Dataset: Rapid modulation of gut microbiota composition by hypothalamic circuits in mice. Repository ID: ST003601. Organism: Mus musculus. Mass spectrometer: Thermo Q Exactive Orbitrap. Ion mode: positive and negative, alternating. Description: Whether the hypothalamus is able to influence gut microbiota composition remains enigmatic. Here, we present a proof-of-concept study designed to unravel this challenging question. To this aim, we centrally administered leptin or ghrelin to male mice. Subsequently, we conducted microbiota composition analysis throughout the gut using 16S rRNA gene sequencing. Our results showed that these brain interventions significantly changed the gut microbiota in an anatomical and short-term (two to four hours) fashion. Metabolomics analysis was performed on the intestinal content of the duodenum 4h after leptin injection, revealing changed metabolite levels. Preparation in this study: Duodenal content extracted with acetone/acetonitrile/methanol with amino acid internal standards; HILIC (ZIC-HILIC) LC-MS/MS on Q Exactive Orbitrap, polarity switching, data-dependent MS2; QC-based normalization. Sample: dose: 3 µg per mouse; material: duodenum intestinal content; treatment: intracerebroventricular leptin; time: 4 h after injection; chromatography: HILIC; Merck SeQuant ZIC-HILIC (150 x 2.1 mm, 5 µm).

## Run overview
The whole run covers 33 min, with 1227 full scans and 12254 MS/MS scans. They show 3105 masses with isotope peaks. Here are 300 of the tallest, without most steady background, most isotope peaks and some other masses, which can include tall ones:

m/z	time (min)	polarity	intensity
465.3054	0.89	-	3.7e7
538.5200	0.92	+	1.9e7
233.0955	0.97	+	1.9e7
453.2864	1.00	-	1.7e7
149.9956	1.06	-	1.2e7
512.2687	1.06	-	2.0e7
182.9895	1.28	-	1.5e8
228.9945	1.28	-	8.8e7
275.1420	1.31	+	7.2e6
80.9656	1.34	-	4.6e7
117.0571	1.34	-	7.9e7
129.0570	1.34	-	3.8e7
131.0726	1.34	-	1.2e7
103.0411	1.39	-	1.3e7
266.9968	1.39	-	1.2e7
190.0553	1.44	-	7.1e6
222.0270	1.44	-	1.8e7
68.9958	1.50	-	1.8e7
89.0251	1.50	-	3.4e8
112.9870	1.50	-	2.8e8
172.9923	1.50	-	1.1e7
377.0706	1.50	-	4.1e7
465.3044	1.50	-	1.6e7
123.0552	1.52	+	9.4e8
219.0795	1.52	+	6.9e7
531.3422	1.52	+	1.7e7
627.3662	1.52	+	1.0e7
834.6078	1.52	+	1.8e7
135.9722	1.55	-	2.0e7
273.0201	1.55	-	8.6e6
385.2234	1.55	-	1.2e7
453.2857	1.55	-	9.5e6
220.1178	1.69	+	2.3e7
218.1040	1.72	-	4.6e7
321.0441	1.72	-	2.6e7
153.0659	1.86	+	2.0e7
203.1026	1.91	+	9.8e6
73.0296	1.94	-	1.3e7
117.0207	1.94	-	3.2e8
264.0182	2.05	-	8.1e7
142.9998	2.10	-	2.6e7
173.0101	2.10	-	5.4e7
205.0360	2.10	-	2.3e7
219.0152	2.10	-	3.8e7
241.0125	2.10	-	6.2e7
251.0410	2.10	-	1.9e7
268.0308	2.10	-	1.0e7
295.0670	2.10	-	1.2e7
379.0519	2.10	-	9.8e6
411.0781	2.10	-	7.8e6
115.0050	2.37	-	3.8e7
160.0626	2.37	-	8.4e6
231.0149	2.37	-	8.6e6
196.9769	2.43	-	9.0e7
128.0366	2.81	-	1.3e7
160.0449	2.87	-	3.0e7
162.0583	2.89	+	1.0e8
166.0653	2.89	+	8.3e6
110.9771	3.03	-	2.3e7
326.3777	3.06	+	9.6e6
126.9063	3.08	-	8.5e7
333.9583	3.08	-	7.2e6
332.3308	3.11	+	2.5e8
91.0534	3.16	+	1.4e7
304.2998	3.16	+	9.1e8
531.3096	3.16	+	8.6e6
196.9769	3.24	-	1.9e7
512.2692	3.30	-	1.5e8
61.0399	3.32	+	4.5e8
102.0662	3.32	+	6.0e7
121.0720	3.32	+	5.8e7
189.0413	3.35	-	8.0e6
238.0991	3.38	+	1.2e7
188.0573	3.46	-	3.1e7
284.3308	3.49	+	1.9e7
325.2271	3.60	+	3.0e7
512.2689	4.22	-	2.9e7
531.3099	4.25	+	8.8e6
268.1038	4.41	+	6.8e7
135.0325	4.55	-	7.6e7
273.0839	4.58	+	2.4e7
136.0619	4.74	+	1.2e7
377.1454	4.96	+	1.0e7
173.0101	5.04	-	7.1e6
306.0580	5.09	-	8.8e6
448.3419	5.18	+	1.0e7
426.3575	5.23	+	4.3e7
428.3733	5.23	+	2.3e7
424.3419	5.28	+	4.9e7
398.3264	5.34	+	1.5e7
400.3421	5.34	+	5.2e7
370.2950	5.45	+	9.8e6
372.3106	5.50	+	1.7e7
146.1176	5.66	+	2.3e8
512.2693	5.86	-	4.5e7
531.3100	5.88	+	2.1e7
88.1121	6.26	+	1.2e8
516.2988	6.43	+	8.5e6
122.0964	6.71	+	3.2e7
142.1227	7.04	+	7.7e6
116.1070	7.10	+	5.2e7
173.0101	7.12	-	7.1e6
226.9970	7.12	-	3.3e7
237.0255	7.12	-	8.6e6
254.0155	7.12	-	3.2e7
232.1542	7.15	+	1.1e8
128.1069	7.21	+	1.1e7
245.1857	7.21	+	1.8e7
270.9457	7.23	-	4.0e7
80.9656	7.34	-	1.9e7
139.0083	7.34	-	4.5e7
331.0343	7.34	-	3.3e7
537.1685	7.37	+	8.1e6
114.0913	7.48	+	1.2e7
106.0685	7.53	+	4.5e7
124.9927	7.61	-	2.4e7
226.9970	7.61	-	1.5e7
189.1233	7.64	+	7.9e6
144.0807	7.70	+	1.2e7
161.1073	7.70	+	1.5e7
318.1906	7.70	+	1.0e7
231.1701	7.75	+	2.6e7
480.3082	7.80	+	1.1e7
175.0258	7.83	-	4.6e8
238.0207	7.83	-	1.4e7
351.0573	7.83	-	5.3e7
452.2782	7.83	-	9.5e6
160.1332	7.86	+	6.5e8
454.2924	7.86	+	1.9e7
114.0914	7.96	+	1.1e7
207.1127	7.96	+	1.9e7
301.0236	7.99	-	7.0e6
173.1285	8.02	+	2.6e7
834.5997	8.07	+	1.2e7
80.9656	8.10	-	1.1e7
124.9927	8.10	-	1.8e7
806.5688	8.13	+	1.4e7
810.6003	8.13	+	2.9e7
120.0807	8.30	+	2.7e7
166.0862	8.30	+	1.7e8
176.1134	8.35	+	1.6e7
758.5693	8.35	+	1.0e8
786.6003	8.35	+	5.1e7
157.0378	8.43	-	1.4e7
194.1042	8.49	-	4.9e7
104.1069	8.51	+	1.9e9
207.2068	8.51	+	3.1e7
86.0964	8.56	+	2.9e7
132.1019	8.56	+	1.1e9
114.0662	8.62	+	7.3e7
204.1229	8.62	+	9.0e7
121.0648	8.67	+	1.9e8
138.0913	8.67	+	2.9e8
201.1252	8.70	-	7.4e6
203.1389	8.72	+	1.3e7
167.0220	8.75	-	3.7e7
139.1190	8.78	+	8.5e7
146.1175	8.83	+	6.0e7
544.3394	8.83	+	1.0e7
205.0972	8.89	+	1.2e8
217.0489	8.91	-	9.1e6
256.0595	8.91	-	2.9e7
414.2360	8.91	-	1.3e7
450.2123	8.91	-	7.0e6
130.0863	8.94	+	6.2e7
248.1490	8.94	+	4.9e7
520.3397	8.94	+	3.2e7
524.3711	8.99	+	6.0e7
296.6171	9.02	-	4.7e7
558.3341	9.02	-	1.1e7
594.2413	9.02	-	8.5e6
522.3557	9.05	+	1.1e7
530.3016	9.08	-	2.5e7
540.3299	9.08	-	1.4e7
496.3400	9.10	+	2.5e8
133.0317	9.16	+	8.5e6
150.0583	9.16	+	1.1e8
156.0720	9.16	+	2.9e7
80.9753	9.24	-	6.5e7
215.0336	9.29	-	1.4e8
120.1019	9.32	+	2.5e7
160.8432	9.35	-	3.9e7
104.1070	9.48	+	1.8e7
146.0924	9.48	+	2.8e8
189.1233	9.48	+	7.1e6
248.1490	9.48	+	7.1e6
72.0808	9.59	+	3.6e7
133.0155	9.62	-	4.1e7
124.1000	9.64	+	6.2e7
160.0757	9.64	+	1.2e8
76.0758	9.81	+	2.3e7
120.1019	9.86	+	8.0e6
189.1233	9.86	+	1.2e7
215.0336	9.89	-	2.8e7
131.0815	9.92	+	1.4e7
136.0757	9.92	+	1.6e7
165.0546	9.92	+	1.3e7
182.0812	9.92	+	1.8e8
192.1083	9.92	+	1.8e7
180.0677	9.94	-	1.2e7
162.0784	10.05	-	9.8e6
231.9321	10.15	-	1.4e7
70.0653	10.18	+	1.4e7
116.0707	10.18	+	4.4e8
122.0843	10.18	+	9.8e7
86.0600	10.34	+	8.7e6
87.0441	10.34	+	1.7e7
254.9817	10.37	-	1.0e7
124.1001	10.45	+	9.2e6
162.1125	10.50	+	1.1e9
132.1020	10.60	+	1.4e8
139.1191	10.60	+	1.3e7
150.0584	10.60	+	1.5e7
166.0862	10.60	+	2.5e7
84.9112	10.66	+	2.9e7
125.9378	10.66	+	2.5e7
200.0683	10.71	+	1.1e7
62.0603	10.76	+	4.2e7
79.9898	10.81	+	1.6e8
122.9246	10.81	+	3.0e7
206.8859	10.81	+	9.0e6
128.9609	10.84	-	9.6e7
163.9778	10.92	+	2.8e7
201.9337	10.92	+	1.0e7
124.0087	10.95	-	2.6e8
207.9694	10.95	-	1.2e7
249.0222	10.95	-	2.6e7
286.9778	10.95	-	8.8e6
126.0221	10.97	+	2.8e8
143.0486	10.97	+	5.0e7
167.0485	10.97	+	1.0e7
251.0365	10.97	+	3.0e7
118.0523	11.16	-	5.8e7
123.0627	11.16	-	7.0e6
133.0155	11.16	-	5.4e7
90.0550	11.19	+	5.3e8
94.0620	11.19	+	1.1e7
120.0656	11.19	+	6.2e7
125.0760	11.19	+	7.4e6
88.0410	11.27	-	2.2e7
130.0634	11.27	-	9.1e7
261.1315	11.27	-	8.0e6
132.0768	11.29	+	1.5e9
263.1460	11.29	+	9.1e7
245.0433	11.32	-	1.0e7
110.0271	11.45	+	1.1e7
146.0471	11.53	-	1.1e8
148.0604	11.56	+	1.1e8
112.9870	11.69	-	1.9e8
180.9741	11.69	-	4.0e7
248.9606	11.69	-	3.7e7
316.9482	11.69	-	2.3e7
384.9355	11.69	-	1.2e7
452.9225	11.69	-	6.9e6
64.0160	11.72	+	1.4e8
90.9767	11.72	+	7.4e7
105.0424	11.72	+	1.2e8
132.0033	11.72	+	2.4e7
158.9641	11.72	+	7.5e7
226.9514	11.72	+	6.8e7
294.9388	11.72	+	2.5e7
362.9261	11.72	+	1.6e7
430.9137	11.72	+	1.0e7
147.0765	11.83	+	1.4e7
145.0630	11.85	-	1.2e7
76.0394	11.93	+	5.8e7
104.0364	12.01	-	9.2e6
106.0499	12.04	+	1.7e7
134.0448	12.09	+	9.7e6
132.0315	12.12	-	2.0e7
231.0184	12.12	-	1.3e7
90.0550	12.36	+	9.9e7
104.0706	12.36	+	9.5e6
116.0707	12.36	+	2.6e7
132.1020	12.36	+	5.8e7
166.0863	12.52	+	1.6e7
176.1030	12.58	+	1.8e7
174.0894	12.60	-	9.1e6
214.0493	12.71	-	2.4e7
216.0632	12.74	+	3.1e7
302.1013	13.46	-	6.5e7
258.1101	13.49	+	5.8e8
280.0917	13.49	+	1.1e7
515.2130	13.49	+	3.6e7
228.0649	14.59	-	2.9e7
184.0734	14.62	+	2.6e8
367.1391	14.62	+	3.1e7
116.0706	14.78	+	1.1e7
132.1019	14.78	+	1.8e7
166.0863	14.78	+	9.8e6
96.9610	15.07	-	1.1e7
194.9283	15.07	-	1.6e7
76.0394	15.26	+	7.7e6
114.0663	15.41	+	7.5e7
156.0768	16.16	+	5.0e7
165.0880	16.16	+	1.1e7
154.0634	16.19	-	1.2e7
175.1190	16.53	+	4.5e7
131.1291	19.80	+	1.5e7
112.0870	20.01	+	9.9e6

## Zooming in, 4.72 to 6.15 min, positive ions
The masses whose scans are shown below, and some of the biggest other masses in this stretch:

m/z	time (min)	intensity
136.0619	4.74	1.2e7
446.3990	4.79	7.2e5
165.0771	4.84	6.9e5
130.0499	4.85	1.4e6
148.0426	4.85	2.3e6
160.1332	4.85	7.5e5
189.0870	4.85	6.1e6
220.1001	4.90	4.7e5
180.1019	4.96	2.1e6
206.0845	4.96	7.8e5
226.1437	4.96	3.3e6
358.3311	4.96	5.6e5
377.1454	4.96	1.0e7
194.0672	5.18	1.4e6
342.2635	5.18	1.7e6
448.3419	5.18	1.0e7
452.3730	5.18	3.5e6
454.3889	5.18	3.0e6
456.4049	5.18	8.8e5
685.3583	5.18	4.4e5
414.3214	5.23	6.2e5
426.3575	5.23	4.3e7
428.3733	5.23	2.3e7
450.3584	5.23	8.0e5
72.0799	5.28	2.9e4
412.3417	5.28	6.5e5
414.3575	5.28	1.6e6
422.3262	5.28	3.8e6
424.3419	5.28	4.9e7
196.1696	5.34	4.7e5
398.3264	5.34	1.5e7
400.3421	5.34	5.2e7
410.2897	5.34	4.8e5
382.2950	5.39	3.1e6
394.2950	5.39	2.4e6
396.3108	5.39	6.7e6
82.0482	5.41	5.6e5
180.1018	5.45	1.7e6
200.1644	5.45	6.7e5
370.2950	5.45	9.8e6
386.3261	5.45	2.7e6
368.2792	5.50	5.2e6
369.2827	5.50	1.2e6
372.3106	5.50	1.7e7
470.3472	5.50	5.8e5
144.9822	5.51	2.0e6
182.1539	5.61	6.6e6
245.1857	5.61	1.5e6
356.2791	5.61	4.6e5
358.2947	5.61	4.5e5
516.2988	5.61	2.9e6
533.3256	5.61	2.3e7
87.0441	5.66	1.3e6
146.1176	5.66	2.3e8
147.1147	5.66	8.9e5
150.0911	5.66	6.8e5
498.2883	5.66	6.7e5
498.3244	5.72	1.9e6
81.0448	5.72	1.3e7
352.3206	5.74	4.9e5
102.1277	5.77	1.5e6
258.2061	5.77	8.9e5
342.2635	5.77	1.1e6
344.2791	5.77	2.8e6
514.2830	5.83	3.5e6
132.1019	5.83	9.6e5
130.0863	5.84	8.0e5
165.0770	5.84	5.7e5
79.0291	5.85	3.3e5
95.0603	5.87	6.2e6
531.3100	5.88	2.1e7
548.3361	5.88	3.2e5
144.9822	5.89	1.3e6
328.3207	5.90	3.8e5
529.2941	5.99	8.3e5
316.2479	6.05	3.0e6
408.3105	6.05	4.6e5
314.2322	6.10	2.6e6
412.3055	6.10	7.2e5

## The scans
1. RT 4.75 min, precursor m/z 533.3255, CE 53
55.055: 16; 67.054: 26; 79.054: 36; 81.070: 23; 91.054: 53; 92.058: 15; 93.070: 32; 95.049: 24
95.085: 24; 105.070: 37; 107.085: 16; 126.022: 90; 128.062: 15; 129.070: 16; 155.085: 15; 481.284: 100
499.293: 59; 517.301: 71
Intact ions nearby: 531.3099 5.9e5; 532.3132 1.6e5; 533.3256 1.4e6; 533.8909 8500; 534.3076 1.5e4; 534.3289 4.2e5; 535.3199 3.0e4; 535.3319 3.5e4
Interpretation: Ion formula probably C26H49N2O7S+. (p = 0.71).
Annotated peaks:
  55.055 C4H7+
  67.054 C5H7+
  79.054 C6H7+
  81.070 C6H9+
  91.054 C7H7+
  93.070 C7H9+
  95.049 C6H7O+
  95.085 C7H11+
  105.070 C8H9+
  107.085 C8H11+
  126.022 C2H8NO3S+
  128.062 C10H8+•
  129.070 C10H9+
  155.085 C12H11+

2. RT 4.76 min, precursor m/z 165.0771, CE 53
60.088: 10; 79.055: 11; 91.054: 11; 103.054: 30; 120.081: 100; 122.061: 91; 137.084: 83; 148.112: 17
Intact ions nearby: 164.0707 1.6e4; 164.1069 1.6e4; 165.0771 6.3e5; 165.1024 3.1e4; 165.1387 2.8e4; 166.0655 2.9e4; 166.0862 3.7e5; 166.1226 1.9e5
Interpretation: The ion is C7H9N4O+. This scan alone may not settle the call.

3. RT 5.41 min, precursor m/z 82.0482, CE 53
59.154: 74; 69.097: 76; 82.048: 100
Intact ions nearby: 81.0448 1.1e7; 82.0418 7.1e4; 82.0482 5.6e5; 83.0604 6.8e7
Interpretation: The ion is C4H5N2+. The selected precursor is its M+1 isotope peak.

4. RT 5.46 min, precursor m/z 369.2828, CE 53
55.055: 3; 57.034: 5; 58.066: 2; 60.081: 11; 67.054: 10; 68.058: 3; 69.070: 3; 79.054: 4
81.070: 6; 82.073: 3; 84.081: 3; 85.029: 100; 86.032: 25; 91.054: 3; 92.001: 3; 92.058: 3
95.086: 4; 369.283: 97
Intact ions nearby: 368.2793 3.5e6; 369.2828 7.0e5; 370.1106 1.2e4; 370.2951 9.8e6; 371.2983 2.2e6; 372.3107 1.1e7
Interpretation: The ion is C21H38NO4+. (p = 0.98) Likely class: Fatty Acyls. The selected precursor is its M+1 isotope peak.

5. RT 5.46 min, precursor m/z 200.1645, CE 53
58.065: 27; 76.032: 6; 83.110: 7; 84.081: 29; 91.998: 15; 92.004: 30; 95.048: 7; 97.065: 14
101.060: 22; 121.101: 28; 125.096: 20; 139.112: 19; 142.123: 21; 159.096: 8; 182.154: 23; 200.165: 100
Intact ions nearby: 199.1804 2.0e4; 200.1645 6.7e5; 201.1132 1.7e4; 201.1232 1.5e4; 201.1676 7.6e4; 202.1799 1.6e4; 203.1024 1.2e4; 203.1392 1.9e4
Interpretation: Ion formula probably C11H22NO2+. (p = 0.79).
Annotated peaks:
  58.065 C3H8N+
  76.032 C6H4+•
  84.081 C5H10N+
  95.048 C6H7O+
  97.065 C6H9O+
  101.060 C5H9O2+
  121.101 C9H13+
  125.096 C8H13O+
  139.112 C9H15O+
  142.123 C8H16NO+
  182.154 C11H20NO+
  200.165 C11H22NO2+ (precursor)

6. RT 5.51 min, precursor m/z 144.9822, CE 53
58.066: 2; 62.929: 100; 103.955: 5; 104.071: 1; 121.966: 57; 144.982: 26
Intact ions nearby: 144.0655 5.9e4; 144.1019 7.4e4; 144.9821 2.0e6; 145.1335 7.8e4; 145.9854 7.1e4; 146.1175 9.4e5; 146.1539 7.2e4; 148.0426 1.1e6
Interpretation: Reads as inorganic or metal-containing ion. (p = 0.80)

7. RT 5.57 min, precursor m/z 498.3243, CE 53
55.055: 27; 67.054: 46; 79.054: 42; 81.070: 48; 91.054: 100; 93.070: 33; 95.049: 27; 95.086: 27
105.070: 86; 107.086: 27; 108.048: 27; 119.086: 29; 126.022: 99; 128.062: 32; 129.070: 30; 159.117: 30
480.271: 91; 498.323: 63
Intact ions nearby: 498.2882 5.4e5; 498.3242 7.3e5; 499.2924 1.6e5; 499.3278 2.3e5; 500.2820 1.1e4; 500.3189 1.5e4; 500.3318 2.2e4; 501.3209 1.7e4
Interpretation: By mass alone: 159.117 C12H15+, 129.070 C10H9+, 119.086 C9H11+, 107.086 C8H11+, 105.070 C8H9+, 95.086 C7H11+, 95.049 C6H7O+, 93.070 C7H9+, 91.054 C7H7+, 81.070 C6H9+, 79.054 C6H7+, 67.054 C5H7+, 55.055 C4H7+.

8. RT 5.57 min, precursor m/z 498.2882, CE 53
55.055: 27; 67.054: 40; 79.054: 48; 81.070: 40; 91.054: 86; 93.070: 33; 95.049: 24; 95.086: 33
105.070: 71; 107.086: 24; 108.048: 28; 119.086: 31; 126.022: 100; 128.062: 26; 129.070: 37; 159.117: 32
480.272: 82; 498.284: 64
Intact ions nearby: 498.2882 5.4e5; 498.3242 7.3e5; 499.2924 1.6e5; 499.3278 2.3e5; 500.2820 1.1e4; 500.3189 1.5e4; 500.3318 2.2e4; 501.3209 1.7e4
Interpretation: By mass alone: 159.117 C12H15+, 129.070 C10H9+, 119.086 C9H11+, 107.086 C8H11+, 105.070 C8H9+, 95.086 C7H11+, 95.049 C6H7O+, 93.070 C7H9+, 91.054 C7H7+, 81.070 C6H9+, 79.054 C6H7+, 67.054 C5H7+, 55.055 C4H7+. The spectrum may be mixed.

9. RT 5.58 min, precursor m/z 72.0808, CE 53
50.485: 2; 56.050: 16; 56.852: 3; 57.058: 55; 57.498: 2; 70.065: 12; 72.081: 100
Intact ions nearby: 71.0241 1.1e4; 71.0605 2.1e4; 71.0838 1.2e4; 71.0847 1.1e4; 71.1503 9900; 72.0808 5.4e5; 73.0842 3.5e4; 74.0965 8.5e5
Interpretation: The ion is C4H10N+. (p = 1.00).
Annotated peaks:
  56.050 C3H6N+
  72.081 C4H10N+ (precursor)

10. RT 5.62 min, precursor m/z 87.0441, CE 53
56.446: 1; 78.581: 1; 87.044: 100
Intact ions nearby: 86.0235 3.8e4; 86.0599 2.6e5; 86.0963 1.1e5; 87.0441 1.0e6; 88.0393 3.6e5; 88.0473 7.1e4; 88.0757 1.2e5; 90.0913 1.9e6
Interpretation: Ion formula probably C4H7O2+. Possibly formed in the source.

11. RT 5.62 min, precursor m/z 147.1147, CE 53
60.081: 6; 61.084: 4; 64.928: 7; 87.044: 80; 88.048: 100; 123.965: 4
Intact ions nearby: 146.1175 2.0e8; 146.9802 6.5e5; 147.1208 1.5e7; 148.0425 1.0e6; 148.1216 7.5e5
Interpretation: By mass alone: 87.044 C4H7O2+, 60.081 C3H10N+. The spectrum may be mixed.

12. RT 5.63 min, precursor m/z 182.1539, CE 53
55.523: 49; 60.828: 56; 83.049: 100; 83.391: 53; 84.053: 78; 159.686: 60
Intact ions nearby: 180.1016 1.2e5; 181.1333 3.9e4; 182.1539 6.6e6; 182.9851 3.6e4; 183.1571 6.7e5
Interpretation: The ion is C11H20NO+. This scan alone may not settle the call. Much of the strong signal is not assigned to this ion.

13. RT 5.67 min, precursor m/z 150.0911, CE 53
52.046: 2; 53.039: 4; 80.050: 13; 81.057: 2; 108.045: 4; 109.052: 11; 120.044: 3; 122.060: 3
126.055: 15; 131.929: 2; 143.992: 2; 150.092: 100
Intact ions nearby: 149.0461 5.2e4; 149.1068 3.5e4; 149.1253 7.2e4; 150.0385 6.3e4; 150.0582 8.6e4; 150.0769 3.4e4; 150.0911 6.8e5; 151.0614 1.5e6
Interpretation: The ion is C9H12NO+. (p = 0.97).
Annotated peaks:
  53.039 C4H5+
  80.050 C5H6N+
  108.045 C6H6NO+
  109.052 C6H7NO+•
  120.044 C7H6NO+
  122.060 C7H8NO+
  150.092 C9H12NO+ (precursor)

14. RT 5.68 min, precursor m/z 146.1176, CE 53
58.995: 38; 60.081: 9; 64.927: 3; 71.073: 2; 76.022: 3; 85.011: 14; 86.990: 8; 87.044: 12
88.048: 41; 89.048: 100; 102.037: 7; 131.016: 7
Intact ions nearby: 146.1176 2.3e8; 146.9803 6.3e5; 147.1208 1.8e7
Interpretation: The ion is C7H16NO2+. (p = 0.93).
Annotated peaks:
  60.081 C3H10N+
  87.044 C4H7O2+
Ranked candidates for C7H16NO2 [M]+:
  Acetylcholine, CC(=O)OCC[N+](C)(C)C 0.24
  2-formyloxypropyl(trimethyl)azanium, CC(C[N+](C)(C)C)OC=O 0.09
  Deoxycarnitine, C[N+](C)(C)CCCC(=O)O 0.05
  1-acetyloxyethyl(trimethyl)azanium, CC(=O)OC(C)[N+](C)(C)C 0.04
  3-formyloxypropyl(trimethyl)azanium, C[N+](C)(C)CCCOC=O 0.03
  other 0.55

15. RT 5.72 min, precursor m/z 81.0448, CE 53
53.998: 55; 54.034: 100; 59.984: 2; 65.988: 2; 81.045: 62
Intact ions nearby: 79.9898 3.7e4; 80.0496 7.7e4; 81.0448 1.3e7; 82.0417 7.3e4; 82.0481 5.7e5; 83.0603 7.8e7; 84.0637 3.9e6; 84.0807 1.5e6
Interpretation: C4H5N2+; most likely C4H4N2 as [M+H]+. No structure assigned. (p = 0.92).
Annotated peaks:
  54.034 C3H4N+
  81.045 C4H5N2+ (precursor)
Ranked candidates for C4H4N2 [M+H]+:
  Pyrimidine, c1cncnc1 0.37
  Pyrazine, c1cnccn1 0.17
  Pyridazine, c1ccnnc1 0.08
  other 0.38

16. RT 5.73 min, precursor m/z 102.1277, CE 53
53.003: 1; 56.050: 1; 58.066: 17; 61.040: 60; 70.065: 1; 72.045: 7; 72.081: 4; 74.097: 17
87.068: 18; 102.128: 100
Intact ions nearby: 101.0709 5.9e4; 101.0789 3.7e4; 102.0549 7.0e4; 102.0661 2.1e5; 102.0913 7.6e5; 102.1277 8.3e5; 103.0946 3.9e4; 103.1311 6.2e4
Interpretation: The ion is C6H16N+. The spectrum may be mixed.

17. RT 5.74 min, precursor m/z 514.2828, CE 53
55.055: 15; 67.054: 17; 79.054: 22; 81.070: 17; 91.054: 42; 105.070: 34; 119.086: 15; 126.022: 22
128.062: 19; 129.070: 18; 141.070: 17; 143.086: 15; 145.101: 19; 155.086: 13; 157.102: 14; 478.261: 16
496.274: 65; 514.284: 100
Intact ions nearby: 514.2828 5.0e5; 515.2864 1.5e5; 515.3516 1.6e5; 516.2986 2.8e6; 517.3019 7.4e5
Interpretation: Ion formula probably C26H44NO7S+. (p = 0.76). Likely class: Steroids and steroid derivatives.
Annotated peaks:
  55.055 C4H7+
  67.054 C5H7+
  79.054 C6H7+
  81.070 C6H9+
  91.054 C7H7+
  105.070 C8H9+
  119.086 C9H11+
  126.022 C2H8NO3S+
  128.062 C10H8+•
  129.070 C10H9+
  141.070 C11H9+
  143.086 C11H11+
  145.101 C11H13+
  155.086 C12H11+
  157.102 C12H13+
  496.274 C26H42NO6S+
  514.284 C26H44NO7S+ (precursor)

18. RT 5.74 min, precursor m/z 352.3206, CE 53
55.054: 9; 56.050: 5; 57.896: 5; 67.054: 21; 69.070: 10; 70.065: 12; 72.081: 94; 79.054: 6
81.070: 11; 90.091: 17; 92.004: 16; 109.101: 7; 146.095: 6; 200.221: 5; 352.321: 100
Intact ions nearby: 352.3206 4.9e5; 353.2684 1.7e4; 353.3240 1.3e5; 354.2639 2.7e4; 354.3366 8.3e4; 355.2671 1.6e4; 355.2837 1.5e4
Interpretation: Tentatively 2-(dimethylamino)ethyl (9Z,12Z)-octadeca-9,12-dienoate, CCCCCC=CCC=CCCCCCCCC(=O)OCCN(C)C or a related isomer (C22H41NO2, [M+H]+). (p = 0.54). Likely class: Fatty Acyls.
Annotated peaks:
  55.054 C4H7+
  56.050 C3H6N+
  67.054 C5H7+
  69.070 C5H9+
  70.065 C4H8N+
  72.081 C4H10N+
  79.054 C6H7+
  81.070 C6H9+
  90.091 C4H12NO+
  109.101 C8H13+
  352.321 C22H42NO2+ (precursor)

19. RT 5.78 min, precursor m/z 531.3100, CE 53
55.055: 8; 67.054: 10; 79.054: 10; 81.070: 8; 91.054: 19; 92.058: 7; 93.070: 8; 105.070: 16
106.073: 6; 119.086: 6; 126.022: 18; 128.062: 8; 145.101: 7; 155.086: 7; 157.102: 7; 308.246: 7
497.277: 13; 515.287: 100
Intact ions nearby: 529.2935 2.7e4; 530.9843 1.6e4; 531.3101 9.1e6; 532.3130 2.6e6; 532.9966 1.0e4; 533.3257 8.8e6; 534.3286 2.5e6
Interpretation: Ion formula probably C26H47N2O7S+. Another ion of the same compound would help confirm this.

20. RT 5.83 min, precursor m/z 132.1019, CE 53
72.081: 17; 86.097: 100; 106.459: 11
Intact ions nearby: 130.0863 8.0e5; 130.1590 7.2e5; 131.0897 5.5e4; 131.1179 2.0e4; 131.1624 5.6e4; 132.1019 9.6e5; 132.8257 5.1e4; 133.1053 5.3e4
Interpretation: Tentatively Leucine, CC(C)CC(N)C(=O)O or a related isomer (C6H13NO2, [M+H]+). (p = 0.55). Likely class: Carboxylic acids and derivatives.
Annotated peaks:
  72.081 C4H10N+
  86.097 C5H12N+
Ranked candidates for C6H13NO2 [M+H]+:
  Leucine, CC(C)CC(N)C(=O)O 0.28
  Isoleucine, CCC(C)C(N)C(=O)O 0.09
  other 0.63

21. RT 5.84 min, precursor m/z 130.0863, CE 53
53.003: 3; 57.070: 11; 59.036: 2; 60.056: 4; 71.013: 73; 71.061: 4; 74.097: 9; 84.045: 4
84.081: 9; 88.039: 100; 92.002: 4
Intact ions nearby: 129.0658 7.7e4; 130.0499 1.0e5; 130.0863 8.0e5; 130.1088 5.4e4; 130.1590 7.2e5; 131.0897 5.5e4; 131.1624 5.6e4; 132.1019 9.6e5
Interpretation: C6H12NO2+; most likely C6H11NO2 as [M+H]+. No structure assigned. (p = 0.94).
Annotated peaks:
  57.070 C4H9+
  71.013 C3H3O2+
  74.097 C4H12N+
  84.045 C4H6NO+
  84.081 C5H10N+
  88.039 C3H6NO2+
Ranked candidates for C6H11NO2 [M+H]+:
  CC(C)NC(=O)C=CO (in silico) 0.09
  3-propoxyprop-2-enamide, CCCOC=CC(N)=O 0.03
  3-hydroxy-N-propylprop-2-enamide, CCCNC(=O)C=CO 0.03
  other 0.85

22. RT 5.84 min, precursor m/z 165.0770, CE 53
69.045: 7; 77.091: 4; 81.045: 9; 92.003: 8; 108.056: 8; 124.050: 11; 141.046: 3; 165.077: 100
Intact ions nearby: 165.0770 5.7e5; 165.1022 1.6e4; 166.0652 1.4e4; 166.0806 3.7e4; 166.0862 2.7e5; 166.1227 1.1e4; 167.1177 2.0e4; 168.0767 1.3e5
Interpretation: The ion is C7H9N4O+. (p = 0.96).
Annotated peaks:
  69.045 C3H5N2+
  81.045 C4H5N2+
  108.056 C5H6N3+
  124.050 C5H6N3O+
  165.077 C7H9N4O+ (precursor)

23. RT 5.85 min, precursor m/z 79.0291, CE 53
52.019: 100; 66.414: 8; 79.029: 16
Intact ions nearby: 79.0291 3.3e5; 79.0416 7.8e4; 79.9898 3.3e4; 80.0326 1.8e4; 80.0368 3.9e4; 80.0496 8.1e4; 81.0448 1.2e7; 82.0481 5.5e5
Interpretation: C4H3N2+; most likely C4H2N2 as [M+H]+. No structure assigned. This scan alone may not settle the call. (p = 0.78).
Annotated peaks:
  52.019 C3H2N+
  79.029 C4H3N2+ (precursor)

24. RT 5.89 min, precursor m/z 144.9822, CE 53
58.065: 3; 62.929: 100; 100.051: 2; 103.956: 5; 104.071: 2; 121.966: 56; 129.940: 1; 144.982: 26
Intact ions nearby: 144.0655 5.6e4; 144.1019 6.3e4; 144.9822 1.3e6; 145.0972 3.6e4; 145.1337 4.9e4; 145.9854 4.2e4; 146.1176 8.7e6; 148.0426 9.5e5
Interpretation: Reads as inorganic or metal-containing ion. (p = 0.80)

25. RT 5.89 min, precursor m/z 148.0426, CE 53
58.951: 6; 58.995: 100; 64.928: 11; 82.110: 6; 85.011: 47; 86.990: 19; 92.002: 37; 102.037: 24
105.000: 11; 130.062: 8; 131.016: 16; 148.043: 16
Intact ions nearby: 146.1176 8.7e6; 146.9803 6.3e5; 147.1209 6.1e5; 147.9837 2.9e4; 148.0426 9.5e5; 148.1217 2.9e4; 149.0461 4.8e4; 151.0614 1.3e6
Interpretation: [M+H]+ of C5H9NO2S; best candidate, uncertain: 2-methyl-1,3-thiazolidine-4-carboxylic acid, CC1NC(C(=O)O)CS1. (p = 0.69). Likely class: Carboxylic acids and derivatives.
Annotated peaks:
  58.995 C2H3S+
  85.011 C4H5S+
  86.990 C3H3OS+
  102.037 C4H8NS+
  105.000 C3H5O2S+
  131.016 C5H7O2S+
  148.043 C5H10NO2S+ (precursor)
Ranked candidates for C5H9NO2S [M+H]+:
  2-methyl-1,3-thiazolidine-4-carboxylic acid, CC1NC(C(=O)O)CS1 0.69
  other 0.31

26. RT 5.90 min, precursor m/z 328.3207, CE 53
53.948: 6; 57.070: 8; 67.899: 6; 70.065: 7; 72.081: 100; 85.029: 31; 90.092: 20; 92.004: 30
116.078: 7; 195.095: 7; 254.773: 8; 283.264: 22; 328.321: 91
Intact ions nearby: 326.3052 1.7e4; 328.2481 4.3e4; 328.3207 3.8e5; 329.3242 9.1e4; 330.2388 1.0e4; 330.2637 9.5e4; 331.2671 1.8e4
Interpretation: C20H42NO2+; most likely C20H41NO2 as [M+H]+. No structure assigned. (p = 0.94). Likely class: Fatty Acyls.
Annotated peaks:
  57.070 C4H9+
  70.065 C4H8N+
  72.081 C4H10N+
  85.029 C4H5O2+
  90.092 C4H12NO+
  283.264 C18H35O2+
  328.321 C20H42NO2+ (precursor)
Ranked candidates for C20H41NO2 [M+H]+:
  2-(dimethylamino)ethyl hexadecanoate, CCCCCCCCCCCCCCCC(=O)OCCN(C)C 0.16
  1-(dimethylamino)ethyl hexadecanoate, CCCCCCCCCCCCCCCC(=O)OC(C)N(C)C 0.09
  other 0.75

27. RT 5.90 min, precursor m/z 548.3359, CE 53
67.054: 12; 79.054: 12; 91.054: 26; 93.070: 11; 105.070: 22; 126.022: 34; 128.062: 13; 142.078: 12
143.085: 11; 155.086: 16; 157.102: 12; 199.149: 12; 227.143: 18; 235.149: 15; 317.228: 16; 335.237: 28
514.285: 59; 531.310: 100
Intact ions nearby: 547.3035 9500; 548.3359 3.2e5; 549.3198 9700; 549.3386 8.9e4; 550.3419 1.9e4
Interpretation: Appears at about the same time as scan 19, and together they fit one molecule, C26H46N2O7S, as [M+H]+ there and [M+NH4]+ here. Without that clue: Mass differences fit NH3 to 531.310. By mass alone: 157.102 C12H13+, 155.086 C12H11+, 143.085 C11H11+, 105.070 C8H9+, 93.070 C7H9+, 91.054 C7H7+, 79.054 C6H7+, 67.054 C5H7+. Formula candidates: C26H50N3O7S+ 0.44.

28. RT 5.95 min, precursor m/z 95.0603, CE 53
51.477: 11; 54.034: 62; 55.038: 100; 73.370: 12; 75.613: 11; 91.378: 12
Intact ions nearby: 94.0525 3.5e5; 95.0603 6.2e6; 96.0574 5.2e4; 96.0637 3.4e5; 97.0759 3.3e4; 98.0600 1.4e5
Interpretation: The ion is C5H7N2+. Much of the strong signal is not assigned to this ion.

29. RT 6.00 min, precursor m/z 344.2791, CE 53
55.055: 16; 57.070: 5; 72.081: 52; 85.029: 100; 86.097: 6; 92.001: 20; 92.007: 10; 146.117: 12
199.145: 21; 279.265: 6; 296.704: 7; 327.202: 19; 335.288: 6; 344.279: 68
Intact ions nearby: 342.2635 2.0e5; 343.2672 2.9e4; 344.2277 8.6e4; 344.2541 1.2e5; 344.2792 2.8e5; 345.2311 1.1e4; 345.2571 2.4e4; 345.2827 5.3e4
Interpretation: The ion is C19H38NO4+. (p = 0.92).
Annotated peaks:
  55.055 C4H7+
  57.070 C4H9+
  72.081 C4H10N+
  85.029 C4H5O2+
  86.097 C5H12N+
  146.117 C7H16NO2+
  344.279 C19H38NO4+ (precursor)

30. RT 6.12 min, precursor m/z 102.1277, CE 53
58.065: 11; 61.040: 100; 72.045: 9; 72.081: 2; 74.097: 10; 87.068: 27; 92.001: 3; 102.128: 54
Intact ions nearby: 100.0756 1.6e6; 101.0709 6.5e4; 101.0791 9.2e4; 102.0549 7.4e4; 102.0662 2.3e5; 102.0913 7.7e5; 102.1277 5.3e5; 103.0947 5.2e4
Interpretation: The ion is C6H16N+. Much of the strong signal is not assigned to this ion. The spectrum may be mixed.

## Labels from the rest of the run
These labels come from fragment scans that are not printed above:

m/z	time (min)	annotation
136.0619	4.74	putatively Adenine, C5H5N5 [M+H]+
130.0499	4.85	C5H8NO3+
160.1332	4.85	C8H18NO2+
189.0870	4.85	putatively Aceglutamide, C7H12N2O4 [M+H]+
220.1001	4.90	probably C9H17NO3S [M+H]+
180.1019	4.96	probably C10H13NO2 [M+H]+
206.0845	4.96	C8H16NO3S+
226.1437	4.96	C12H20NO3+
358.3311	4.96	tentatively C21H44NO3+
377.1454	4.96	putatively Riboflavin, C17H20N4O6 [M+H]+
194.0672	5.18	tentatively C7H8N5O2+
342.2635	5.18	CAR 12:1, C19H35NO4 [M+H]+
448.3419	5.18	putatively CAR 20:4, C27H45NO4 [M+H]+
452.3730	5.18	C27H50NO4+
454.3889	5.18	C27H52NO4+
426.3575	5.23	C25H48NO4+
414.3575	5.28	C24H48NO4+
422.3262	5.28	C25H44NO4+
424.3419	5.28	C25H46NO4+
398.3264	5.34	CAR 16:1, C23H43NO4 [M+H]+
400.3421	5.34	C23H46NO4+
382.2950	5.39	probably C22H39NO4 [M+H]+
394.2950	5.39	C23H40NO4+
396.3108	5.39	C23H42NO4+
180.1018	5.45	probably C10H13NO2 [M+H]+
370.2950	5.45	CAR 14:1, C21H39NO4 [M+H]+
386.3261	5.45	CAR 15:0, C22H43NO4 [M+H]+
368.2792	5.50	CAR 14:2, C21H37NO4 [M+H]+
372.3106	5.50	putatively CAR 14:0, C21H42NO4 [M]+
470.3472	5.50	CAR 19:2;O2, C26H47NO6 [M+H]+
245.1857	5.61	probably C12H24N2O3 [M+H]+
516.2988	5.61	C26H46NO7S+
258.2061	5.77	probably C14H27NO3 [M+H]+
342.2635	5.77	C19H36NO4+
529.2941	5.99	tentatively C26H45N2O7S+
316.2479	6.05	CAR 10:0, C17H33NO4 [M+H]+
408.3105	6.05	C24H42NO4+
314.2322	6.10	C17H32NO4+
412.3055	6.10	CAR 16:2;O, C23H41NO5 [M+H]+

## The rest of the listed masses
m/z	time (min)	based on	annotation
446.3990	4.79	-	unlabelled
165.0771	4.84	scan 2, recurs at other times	probably C7H9N4O+ (perhaps background, or a peak's tail)
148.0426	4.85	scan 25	tentatively 2-methyl-1,3-thiazolidine-4-carboxylic acid, C5H9NO2S [M+H]+
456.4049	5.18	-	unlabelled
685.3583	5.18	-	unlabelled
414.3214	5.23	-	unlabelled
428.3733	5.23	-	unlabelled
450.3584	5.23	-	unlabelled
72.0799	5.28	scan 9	C4H10N+
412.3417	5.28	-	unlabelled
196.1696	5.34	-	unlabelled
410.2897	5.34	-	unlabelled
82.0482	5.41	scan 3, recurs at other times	perhaps an isotope peak of C4H5N2+ (perhaps background, or a peak's tail)
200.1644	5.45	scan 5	tentatively C11H22NO2+
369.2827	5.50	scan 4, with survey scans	probably an isotope peak of 368.2792
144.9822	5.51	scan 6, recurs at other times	probably an inorganic or metal-containing ion (perhaps background, or a peak's tail)
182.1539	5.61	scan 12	probably C11H20NO+ (the spectrum may be mixed)
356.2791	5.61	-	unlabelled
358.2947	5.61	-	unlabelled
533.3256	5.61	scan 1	tentatively C26H49N2O7S+
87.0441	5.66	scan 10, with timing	C4H7O2+, probably an in-source fragment of the molecule that gives 146.1176 (C7H16NO2+)
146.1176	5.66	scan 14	C7H16NO2+
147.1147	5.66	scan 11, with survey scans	probably an isotope peak of 146.1176
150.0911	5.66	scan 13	C9H12NO+
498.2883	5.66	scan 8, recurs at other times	unlabelled (perhaps background, or a peak's tail)
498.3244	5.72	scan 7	unlabelled
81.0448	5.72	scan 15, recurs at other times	probably C4H4N2 [M+H]+ (perhaps background, or a peak's tail)
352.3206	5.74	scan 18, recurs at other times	tentatively 2-(dimethylamino)ethyl (9Z,12Z)-octadeca-9,12-dienoate or an isomer, C22H41NO2 [M+H]+ (perhaps background, or a peak's tail)
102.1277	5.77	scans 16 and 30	probably C6H16N+ (the spectrum may be mixed)
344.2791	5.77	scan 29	C19H38NO4+
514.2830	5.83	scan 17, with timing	probably [M+H-NH3]+ of the molecule that gives 531.3100 (tentatively C26H46N2O7S)
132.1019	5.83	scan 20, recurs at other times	tentatively Leucine or an isomer, C6H13NO2 [M+H]+ (perhaps background, or a peak's tail)
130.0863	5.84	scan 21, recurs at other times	probably C6H11NO2 [M+H]+ (perhaps background, or a peak's tail)
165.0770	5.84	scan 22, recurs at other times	C7H9N4O+ (perhaps background, or a peak's tail)
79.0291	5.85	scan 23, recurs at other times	probably C4H2N2 [M+H]+ (perhaps background, or a peak's tail)
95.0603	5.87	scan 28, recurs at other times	probably C5H7N2+ (the spectrum may be mixed) (perhaps background, or a peak's tail)
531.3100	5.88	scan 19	tentatively C26H47N2O7S+, which with 548.3361 and 514.2830 fits [M+H]+ of C26H46N2O7S
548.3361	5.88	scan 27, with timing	probably [M+NH4]+ of the molecule that gives 531.3100 (tentatively C26H46N2O7S)
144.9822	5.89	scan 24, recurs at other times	probably an inorganic or metal-containing ion (perhaps background, or a peak's tail)
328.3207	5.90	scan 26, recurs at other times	probably C20H41NO2 [M+H]+ (perhaps background, or a peak's tail)

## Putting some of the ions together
- At 5.88 min, 3 masses probably come from one molecule, C26H46N2O7S: 531.3100 [M+H]+, 548.3361 [M+NH4]+ and 514.2830 [M+H-NH3]+.